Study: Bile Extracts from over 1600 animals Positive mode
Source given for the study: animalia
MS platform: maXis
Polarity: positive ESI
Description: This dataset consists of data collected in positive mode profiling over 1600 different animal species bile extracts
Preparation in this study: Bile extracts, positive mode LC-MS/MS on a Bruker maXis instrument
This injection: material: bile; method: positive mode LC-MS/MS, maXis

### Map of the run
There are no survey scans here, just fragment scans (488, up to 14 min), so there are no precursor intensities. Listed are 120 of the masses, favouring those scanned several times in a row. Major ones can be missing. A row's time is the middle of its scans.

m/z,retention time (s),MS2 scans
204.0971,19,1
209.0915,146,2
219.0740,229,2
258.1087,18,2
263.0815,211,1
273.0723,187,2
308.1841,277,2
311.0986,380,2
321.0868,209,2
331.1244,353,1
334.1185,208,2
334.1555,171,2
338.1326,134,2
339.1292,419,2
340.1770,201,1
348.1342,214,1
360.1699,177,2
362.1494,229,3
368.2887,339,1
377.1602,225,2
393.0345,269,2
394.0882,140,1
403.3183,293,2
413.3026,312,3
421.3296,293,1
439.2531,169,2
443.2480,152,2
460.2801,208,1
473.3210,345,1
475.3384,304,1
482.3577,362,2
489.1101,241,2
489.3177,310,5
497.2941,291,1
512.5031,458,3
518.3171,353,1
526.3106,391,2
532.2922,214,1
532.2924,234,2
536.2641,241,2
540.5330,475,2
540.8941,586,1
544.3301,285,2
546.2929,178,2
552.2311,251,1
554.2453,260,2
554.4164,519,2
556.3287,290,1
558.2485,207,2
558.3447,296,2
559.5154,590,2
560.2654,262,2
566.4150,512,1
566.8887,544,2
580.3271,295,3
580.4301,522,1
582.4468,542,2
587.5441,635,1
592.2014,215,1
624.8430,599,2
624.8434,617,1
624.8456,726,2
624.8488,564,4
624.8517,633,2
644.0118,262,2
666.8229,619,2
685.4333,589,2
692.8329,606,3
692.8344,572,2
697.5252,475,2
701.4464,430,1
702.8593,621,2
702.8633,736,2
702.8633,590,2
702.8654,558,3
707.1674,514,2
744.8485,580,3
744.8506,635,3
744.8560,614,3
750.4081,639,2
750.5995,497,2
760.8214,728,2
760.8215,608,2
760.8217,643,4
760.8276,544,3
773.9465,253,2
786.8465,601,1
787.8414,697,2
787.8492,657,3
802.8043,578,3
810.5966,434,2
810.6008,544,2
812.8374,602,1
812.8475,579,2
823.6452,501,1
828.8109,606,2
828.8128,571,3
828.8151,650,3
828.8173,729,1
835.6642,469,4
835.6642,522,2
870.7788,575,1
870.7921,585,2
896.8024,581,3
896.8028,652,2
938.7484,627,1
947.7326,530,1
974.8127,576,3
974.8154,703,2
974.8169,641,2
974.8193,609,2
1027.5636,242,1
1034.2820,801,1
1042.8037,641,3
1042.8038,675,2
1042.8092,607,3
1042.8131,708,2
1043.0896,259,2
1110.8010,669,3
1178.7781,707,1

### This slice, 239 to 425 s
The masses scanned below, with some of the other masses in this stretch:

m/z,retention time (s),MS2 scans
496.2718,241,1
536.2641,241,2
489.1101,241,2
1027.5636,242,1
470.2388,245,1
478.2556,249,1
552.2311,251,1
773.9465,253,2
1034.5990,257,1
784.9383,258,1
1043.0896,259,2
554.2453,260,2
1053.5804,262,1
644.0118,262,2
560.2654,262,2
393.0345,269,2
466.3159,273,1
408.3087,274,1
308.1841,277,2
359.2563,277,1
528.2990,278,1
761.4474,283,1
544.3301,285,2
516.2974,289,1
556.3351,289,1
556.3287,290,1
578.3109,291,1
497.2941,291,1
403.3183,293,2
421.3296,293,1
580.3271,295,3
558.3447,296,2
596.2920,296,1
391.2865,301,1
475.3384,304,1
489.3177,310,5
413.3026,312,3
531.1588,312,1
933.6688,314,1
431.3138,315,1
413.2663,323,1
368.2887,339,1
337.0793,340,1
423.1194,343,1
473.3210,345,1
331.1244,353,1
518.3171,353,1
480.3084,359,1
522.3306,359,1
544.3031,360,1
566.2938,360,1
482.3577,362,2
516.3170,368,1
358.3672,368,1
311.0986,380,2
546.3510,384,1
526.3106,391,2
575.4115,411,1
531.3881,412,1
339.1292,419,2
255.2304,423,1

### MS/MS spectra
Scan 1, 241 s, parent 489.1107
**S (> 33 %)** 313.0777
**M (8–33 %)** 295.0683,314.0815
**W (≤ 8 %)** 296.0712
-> Best ion formula, uncertain: C20H20F3N2O9+. Likely class: Organooxygen compounds.
Structure candidates for C20H19F3N2O9 [M+H]+, most likely first: Cc1c(Nc2ncc(O)cc2C(=O)OC2OC(C(=O)O)C(O)C(O)C2O)cccc1C(F)(F)F (0.14); not listed (0.86)

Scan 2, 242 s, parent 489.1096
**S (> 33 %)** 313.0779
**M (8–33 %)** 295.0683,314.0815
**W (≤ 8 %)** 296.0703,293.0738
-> Best ion formula, uncertain: C20H20F3N2O9+. Likely class: Organooxygen compounds.
Structure candidates for C20H19F3N2O9 [M+H]+, most likely first: Cc1c(Nc2ncc(O)cc2C(=O)OC2OC(C(=O)O)C(O)C(O)C2O)cccc1C(F)(F)F (0.14); not listed (0.86)

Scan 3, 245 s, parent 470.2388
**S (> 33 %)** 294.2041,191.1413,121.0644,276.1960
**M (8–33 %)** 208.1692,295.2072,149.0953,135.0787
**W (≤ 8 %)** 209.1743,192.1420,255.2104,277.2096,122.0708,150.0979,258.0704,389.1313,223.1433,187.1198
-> Likely formula C23H35NO9 ([M+H]+, ion C23H36NO9+).
Annotated peaks: 121.0644 C8H9O+; 149.0953 C10H13O+; 191.1413 C13H19O+; 208.1692 C13H22NO+; 255.2104 C19H27+; 276.1960 C17H26NO2+ (C6H10O7 lost); 294.2041 C17H28NO3+ (C6H8O6 lost)

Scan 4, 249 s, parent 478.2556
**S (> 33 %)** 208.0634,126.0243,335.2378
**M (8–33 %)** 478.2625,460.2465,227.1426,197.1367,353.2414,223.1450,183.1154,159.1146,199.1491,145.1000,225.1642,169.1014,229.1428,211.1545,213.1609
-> Precursor loses H2O to 460.2465. By mass alone: 169.1014 C13H13+.

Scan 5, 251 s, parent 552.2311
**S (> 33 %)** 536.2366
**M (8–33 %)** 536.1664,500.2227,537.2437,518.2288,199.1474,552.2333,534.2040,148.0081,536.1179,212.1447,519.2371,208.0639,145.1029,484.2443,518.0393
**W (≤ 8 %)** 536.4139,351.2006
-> Best ion formula, uncertain: C27H35N3NaO8+. A better scan would help confirm this.

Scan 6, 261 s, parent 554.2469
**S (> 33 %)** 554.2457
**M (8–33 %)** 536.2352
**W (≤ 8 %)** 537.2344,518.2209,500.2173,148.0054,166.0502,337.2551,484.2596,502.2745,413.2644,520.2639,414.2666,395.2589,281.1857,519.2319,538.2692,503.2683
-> Precursor loses H2O to 536.2352, H2S to 520.2639, 3 H2O to 500.2173.

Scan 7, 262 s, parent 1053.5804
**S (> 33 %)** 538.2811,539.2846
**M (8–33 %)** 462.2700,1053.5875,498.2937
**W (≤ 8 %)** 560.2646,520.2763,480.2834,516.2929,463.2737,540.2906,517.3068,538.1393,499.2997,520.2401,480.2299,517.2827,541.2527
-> Composition C52H90N2NaO14S2+; not identified further. Much of the strong signal is not assigned to this ion.

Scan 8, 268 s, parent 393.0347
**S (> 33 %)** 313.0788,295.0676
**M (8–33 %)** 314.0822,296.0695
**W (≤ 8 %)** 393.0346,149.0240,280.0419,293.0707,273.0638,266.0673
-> Precursor loses SO3 to 313.0788. Tentative formulas, best first: C20H13N2O3S2+ 0.10.

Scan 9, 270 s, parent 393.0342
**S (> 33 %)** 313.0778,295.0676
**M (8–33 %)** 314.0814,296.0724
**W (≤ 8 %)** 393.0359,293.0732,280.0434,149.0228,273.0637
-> Precursor loses SO3 to 313.0778. Tentative formulas, best first: C10H19O12P2+ 0.32; C20H13N2O3S2+ 0.10.

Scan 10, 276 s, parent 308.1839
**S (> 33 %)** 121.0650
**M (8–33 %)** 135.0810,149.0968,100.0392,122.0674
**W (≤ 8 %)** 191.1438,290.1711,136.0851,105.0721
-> Likely formula C17H25NO4 ([M+H]+, ion C17H26NO4+).
Annotated peaks: 100.0392 C4H6NO2+; 121.0650 C8H9O+ (C9H17NO3 lost); 135.0810 C9H11O+ (C8H15NO3 lost); 149.0968 C10H13O+ (C7H13NO3 lost); 191.1438 C13H19O+ (C4H7NO3 lost)

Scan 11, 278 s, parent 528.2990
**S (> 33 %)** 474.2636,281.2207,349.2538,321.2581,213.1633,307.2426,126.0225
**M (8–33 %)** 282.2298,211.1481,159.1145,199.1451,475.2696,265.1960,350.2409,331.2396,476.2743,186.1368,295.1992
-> Composition C27H46NO7S+; not identified further. Likely class: Steroids and steroid derivatives.
Annotated peaks: 126.0225 C2H8NO3S+; 211.1481 C16H19+; 213.1633 C16H21+; 307.2426 C20H35S+; 331.2396 C25H31+

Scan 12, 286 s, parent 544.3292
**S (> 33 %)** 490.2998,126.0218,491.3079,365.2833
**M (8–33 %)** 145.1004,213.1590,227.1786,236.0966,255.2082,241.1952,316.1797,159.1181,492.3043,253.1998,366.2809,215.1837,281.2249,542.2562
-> Likely formula C28H49NO7S ([M+H]+, ion C28H50NO7S+). Likely class: Steroids and steroid derivatives.
Annotated peaks: 126.0218 C2H8NO3S+; 145.1004 C11H13+; 159.1181 C12H15+; 215.1837 C13H27S+; 227.1786 C17H23+; 236.0966 C9H18NO4S+; 241.1952 C18H25+; 253.1998 C16H29S+; 255.2082 C19H27+; 281.2249 C21H29+; 365.2833 C26H37O+; 490.2998 C28H44NO4S+ (3 H2O lost)
Structure candidates for C28H49NO7S [M+H]+, most likely first: CC(CCCCC(=O)NCCS(=O)(=O)O)C1CCC2C3C(O)CC4CC(O)CCC4(C)C3CC(O)C12C (in silico) (0.10); CC(CC(C)C1CCC2C3C(O)C(C)C4CC(O)CCC4(C)C3CC(O)C12C)C(=O)NCCS(=O)(=O)O (0.09); CCC1C(O)C2C3CCC(C(C)CCC(=O)NCCS(=O)(=O)O)C3(C)CC(O)C2C2(C)CCC(O)CC12 (0.06); CC(CCCCC(=O)NCCS(=O)(=O)O)C1C(O)CC2C3C(O)CC4CC(O)CCC4(C)C3CCC21C (in silico) (0.03); not listed (0.72)

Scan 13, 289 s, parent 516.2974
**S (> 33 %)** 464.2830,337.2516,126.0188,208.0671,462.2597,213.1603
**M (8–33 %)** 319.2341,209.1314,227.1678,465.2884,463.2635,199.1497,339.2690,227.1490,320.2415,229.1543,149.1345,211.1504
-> Composition C26H46NO7S+; not identified further.

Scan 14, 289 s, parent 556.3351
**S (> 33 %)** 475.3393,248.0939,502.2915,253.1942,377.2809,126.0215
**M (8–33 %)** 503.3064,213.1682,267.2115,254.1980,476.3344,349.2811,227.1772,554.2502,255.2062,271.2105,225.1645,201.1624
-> No annotation.

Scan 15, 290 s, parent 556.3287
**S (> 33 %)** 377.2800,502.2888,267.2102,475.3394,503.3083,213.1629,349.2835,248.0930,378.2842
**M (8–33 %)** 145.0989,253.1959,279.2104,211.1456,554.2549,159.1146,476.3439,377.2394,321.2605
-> Tentatively CC(CCC(O)C(C)C(=O)NCCS(=O)(=O)O)C1CCC2C3C(O)CC4CC(O)CCC4(C)C3CC(O)C12C or a related isomer (C29H51NO8S, [M+H-H2O]+). Likely class: Steroids and steroid derivatives. A better scan would help confirm this.
Annotated peaks: 213.1629 C16H21+; 267.2102 C20H27+; 279.2104 C21H27+; 377.2800 C27H37O+; 475.3394 C29H47O5+ (H3NO2S lost)

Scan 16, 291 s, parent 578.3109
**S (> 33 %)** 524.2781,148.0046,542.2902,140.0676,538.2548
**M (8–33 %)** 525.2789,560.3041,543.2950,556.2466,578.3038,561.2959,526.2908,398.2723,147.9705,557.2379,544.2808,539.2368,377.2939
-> Likely formula C29H49NO7S ([M+Na]+, ion C29H49NNaO7S+). Likely class: Steroids and steroid derivatives.
Annotated peaks: 140.0676 C5H11NNaO2+; 147.9705 C3H2NO4S+; 148.0046 C2H7NNaO3S+; 560.3041 C29H47NNaO6S+ (H2O lost)
Structure candidates for C29H49NO7S [M+Na]+, most likely first: CC(=CCCC(C)C1CCC2C3C(O)CC4CC(O)CCC4(C)C3CC(O)C12C)C(=O)NCCS(=O)(=O)O (in silico) (0.14); not listed (0.86)

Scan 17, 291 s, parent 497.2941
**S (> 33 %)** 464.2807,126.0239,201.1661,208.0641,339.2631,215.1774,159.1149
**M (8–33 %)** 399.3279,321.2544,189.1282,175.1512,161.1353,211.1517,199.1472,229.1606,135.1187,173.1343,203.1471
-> Composition C27H45O6S+; not identified further. A better scan would help confirm this. Much of the strong signal is not assigned to this ion.

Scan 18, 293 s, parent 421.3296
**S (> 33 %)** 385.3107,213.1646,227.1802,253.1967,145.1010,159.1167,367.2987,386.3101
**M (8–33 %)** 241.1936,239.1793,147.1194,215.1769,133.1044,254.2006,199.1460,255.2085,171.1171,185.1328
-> Composition C26H45O4+; not identified further. Another ion of the same compound would help confirm this.

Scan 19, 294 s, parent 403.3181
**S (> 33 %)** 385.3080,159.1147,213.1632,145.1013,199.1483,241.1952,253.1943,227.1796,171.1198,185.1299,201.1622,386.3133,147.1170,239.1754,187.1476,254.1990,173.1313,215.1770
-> Composition C26H43O3+; not identified further. Likely class: Steroids and steroid derivatives. A better scan would help confirm this.
Annotated peaks: 145.1013 C11H13+; 147.1170 C11H15+; 173.1313 C13H17+; 187.1476 C14H19+; 199.1483 C15H19+; 201.1622 C15H21+; 213.1632 C16H21+ (C10H22O3 lost); 227.1796 C17H23+ (C9H20O3 lost); 241.1952 C18H25+ (C8H18O3 lost); 385.3080 C26H41O2+ (H2O lost)
Structure candidates for C26H46O5 [M+H-2H2O]+, most likely first: CC(CCC(O)CCO)C1CCC2C3C(O)CC4CC(O)CCC4(C)C3CC(O)C12C (0.08); CC(O)C(O)CCC(C)C1CCC2C3C(O)CC4CC(O)CCC4(C)C3CC(O)C12C (0.04); not listed (0.88)

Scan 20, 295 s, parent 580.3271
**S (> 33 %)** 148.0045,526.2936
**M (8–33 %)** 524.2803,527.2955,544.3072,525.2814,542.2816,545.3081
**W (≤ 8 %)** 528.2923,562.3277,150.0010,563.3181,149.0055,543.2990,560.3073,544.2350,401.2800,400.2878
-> Tentatively CC(CCCC(C)C1CCC2C3C(O)CC4CC(O)CCC4(C)C3CC(O)C12C)C(=O)NCCS(=O)(=O)O or a related isomer (C29H51NO7S, [M+Na]+). Likely class: Steroids and steroid derivatives.
Annotated peaks: 148.0045 C2H7NNaO3S+; 528.2923 C25H47NNaO7S+ (C4H4 lost)
Structure candidates for C29H51NO7S [M+Na]+, most likely first: CC(CCCC(C)C1CCC2C3C(O)CC4CC(O)CCC4(C)C3CC(O)C12C)C(=O)NCCS(=O)(=O)O (0.10); CC(CCCC(C)C1CCC2C3C(O)CC4CC(O)CC(O)C4(C)C3CCC12C)C(=O)NCCS(=O)(=O)O (0.05); not listed (0.85)

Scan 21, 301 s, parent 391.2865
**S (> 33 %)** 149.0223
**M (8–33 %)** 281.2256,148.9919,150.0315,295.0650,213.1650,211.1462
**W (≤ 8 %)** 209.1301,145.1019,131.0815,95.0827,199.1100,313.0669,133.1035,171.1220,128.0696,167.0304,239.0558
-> Best ion formula, uncertain: C24H39O4+. Likely class: Benzene and substituted derivatives.
Annotated peaks: 145.1019 C11H13+; 149.0223 C8H5O3+; 199.1100 C14H15O+; 211.1462 C16H19+; 213.1650 C16H21+ (C8H18O4 lost); 281.2256 C21H29+

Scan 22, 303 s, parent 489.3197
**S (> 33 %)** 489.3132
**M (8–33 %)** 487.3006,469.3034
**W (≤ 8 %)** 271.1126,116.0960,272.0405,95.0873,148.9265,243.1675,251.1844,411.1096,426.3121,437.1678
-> Best ion formula, uncertain: C27H46NaO6+. A better scan would help confirm this.

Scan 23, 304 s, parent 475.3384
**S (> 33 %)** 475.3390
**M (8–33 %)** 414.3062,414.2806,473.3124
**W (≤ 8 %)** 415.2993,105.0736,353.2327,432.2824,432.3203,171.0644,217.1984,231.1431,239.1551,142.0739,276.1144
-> Composition C27H48NaO5+; not identified further. Another ion of the same compound would help confirm this.

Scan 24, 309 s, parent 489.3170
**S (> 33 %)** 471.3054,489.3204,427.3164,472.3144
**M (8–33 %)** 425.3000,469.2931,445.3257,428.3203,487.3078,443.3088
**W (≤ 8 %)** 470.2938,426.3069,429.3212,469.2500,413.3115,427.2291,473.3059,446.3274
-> Likely formula C27H46O6 ([M+Na]+, ion C27H46NaO6+). Likely class: Steroids and steroid derivatives.
Annotated peaks: 425.3000 C26H42NaO3+ (CH2O2 + H2O lost); 427.3164 C26H44NaO3+ (CH2O3 lost); 443.3088 C26H44NaO4+ (CH2O2 lost); 445.3257 C26H46NaO4+ (CO2 lost); 471.3054 C27H44NaO5+ (H2O lost); 489.3204 C27H46NaO6+ precursor
Structure candidates for C27H46O6 [M+Na]+, most likely first: CC(CCC(O)C(C)C(=O)O)C1CCC2C3C(O)CC4CC(O)CCC4(C)C3CC(O)C12C (0.07); CC(CCCC(C)(O)C(=O)O)C1CCC2C3C(O)CC4CC(O)CCC4(C)C3CC(O)C12C (0.05); not listed (0.88)

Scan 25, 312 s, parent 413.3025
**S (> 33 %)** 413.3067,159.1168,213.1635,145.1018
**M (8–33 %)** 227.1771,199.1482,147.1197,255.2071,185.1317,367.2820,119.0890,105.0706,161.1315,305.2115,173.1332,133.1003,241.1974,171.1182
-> Composition C27H41O3+; not identified further. Likely class: Steroids and steroid derivatives. A better scan would help confirm this.
Annotated peaks: 105.0706 C8H9+; 133.1003 C10H13+; 145.1018 C11H13+; 159.1168 C12H15+; 161.1315 C12H17+; 171.1182 C13H15+; 173.1332 C13H17+; 185.1317 C14H17+; 199.1482 C15H19+; 213.1635 C16H21+; 305.2115 C19H29O3+ (C8H12 lost); 413.3067 C27H41O3+ precursor

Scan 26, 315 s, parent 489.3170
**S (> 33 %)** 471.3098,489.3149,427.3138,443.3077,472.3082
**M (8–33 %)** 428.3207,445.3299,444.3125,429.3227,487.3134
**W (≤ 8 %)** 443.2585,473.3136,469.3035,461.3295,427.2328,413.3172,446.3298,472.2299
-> Composition C27H46NaO6+; not identified further. A better scan would help confirm this.

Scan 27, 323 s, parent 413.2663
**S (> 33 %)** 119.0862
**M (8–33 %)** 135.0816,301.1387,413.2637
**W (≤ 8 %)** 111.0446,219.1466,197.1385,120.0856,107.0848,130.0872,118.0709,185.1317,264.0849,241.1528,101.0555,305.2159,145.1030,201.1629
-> Tentatively 7alpha-hydroxy-3-oxo-5beta-cholan-24-oate, CC(CCC(=O)O)C1CCC2C3C(O)CC4CC(=O)CCC4(C)C3CCC12C or a related isomer (C24H38O4, [M+Na]+).
Annotated peaks: 107.0848 C8H11+; 111.0446 C6H7O2+; 119.0862 C9H11+; 135.0816 C9H11O+; 185.1317 C14H17+; 301.1387 C16H22NaO4+ (C8H16 lost); 413.2637 C24H38NaO4+ precursor
Structure candidates for C24H38O4 [M+Na]+, most likely first: 7alpha-hydroxy-3-oxo-5beta-cholan-24-oate, CC(CCC(=O)O)C1CCC2C3C(O)CC4CC(=O)CCC4(C)C3CCC12C (0.25); CC(CCC(=O)O)C1CCC2C3CC(=O)C4CC(O)CCC4(C)C3CCC12C (0.17); Apocholic acid, CC(CCC(=O)O)C1CCC2=C3CCC4CC(O)CCC4(C)C3CC(O)C21C (0.13); 3beta-Hydroxy-11-oxo-5beta-cholan-24-oic Acid, CC(CCC(=O)O)C1CCC2C3CCC4CC(O)CCC4(C)C3C(=O)CC12C (0.07); not listed (0.38)

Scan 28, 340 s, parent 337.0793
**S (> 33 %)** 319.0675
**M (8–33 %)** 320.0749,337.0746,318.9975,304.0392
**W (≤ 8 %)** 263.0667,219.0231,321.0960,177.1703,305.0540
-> Precursor loses H2O to 319.0675. Tentative formulas, best first: C19H14FN2OS+ 0.88. Top candidate: [M+H]+ of C19H13FN2OS.

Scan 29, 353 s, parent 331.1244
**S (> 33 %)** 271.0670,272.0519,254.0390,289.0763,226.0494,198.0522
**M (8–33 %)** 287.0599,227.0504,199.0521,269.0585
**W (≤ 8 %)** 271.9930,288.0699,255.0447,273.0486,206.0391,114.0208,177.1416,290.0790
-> Precursor loses C3H6 to 289.0763, C3H9N to 272.0519.

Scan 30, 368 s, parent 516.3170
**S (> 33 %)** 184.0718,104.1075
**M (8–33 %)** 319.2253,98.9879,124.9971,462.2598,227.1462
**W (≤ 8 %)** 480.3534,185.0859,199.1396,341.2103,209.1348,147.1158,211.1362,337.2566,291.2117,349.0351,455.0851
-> By mass alone: 104.1075 C5H14NO+.

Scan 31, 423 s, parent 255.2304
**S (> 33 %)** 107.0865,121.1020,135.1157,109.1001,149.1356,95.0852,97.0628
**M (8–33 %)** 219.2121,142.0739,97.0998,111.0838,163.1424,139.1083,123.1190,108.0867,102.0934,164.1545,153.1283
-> Composition C16H31O2+; not identified further.
Annotated peaks: 95.0852 C7H11+ (C9H20O2 lost); 97.0998 C7H13+ (C9H18O2 lost); 107.0865 C8H11+; 109.1001 C8H13+ (C8H18O2 lost); 121.1020 C9H13+; 135.1157 C10H15+; 153.1283 C10H17O+ (C6H14O lost); 219.2121 C16H27+ (2 H2O lost)

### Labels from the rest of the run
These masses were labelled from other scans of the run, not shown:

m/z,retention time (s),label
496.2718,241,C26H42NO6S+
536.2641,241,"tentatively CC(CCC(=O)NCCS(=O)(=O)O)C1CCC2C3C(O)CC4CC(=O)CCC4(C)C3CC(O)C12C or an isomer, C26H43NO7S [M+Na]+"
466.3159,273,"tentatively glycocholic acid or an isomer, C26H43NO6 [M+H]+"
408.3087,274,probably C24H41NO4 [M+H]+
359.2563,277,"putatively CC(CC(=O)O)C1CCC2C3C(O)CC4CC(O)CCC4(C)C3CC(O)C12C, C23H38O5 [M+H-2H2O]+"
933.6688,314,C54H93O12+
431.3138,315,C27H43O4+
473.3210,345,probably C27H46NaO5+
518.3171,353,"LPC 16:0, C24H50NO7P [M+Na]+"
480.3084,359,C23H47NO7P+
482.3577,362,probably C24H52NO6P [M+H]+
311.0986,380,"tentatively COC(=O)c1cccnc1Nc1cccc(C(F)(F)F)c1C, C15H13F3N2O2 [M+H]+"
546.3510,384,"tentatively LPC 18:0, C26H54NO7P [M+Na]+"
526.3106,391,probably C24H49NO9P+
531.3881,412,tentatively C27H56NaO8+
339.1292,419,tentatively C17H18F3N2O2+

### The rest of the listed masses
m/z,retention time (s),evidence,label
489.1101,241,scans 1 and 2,tentatively C20H20F3N2O9+
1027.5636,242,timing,probably [2M+H]+ of the molecule that gives 536.2641 (C26H43NO7S)
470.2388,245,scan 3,probably C23H35NO9 [M+H]+
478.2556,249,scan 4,not assigned
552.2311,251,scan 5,tentatively C27H35N3NaO8+
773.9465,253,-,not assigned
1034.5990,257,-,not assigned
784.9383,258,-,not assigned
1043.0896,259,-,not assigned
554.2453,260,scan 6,not assigned
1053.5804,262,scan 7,probably C52H90N2NaO14S2+ (the spectrum may be mixed)
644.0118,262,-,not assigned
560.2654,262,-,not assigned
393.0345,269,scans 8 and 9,not assigned
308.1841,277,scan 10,probably C17H25NO4 [M+H]+
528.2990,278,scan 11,C27H46NO7S+
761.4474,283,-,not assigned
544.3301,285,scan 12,probably C28H49NO7S [M+H]+
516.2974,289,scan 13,probably C26H46NO7S+
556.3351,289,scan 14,not assigned
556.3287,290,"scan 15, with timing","tentatively CC(CCC(O)C(C)C(=O)NCCS(=O)(=O)O)C1CCC2C3C(O)CC4CC(O)CCC4(C)C3CC(O)C12C or an isomer, C29H51NO8S [M+H-H2O]+, though it may just be [M+H]+ of the molecule that gives 578.3109 (C29H49NO7S)"
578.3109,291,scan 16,probably C29H49NO7S [M+Na]+
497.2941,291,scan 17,probably C27H45O6S+ (the spectrum may be mixed)
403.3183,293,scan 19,probably C26H43O3+
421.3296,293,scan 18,probably C26H45O4+
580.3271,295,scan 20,"tentatively CC(CCCC(C)C1CCC2C3C(O)CC4CC(O)CCC4(C)C3CC(O)C12C)C(=O)NCCS(=O)(=O)O or an isomer, C29H51NO7S [M+Na]+"
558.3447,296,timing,probably [M+H]+ of the molecule that gives 580.3271 (C29H51NO7S)
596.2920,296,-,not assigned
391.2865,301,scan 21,tentatively C24H39O4+
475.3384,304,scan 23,probably C27H48NaO5+
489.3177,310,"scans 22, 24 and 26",probably C27H46O6 [M+Na]+
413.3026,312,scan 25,probably C27H41O3+
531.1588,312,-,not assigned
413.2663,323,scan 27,"tentatively 7alpha-hydroxy-3-oxo-5beta-cholan-24-oate or an isomer, C24H38O4 [M+Na]+"
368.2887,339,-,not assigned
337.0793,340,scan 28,not assigned
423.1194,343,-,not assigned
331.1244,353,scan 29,not assigned
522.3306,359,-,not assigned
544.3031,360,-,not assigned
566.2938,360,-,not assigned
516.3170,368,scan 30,not assigned
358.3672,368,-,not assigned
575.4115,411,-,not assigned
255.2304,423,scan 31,C16H31O2+

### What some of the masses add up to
- At 241 s, 2 masses probably come from one molecule, tentatively CC(CCC(=O)NCCS(=O)(=O)O)C1CCC2C3C(O)CC4CC(=O)CCC4(C)C3CC(O)C12C or an isomer (C26H43NO7S): 536.2641 [M+Na]+ and 1027.5636 [2M+H]+.
- At 295 s, 2 masses probably come from one molecule, tentatively CC(CCCC(C)C1CCC2C3C(O)CC4CC(O)CCC4(C)C3CC(O)C12C)C(=O)NCCS(=O)(=O)O or an isomer (C29H51NO7S): 580.3271 [M+Na]+ and 558.3447 [M+H]+.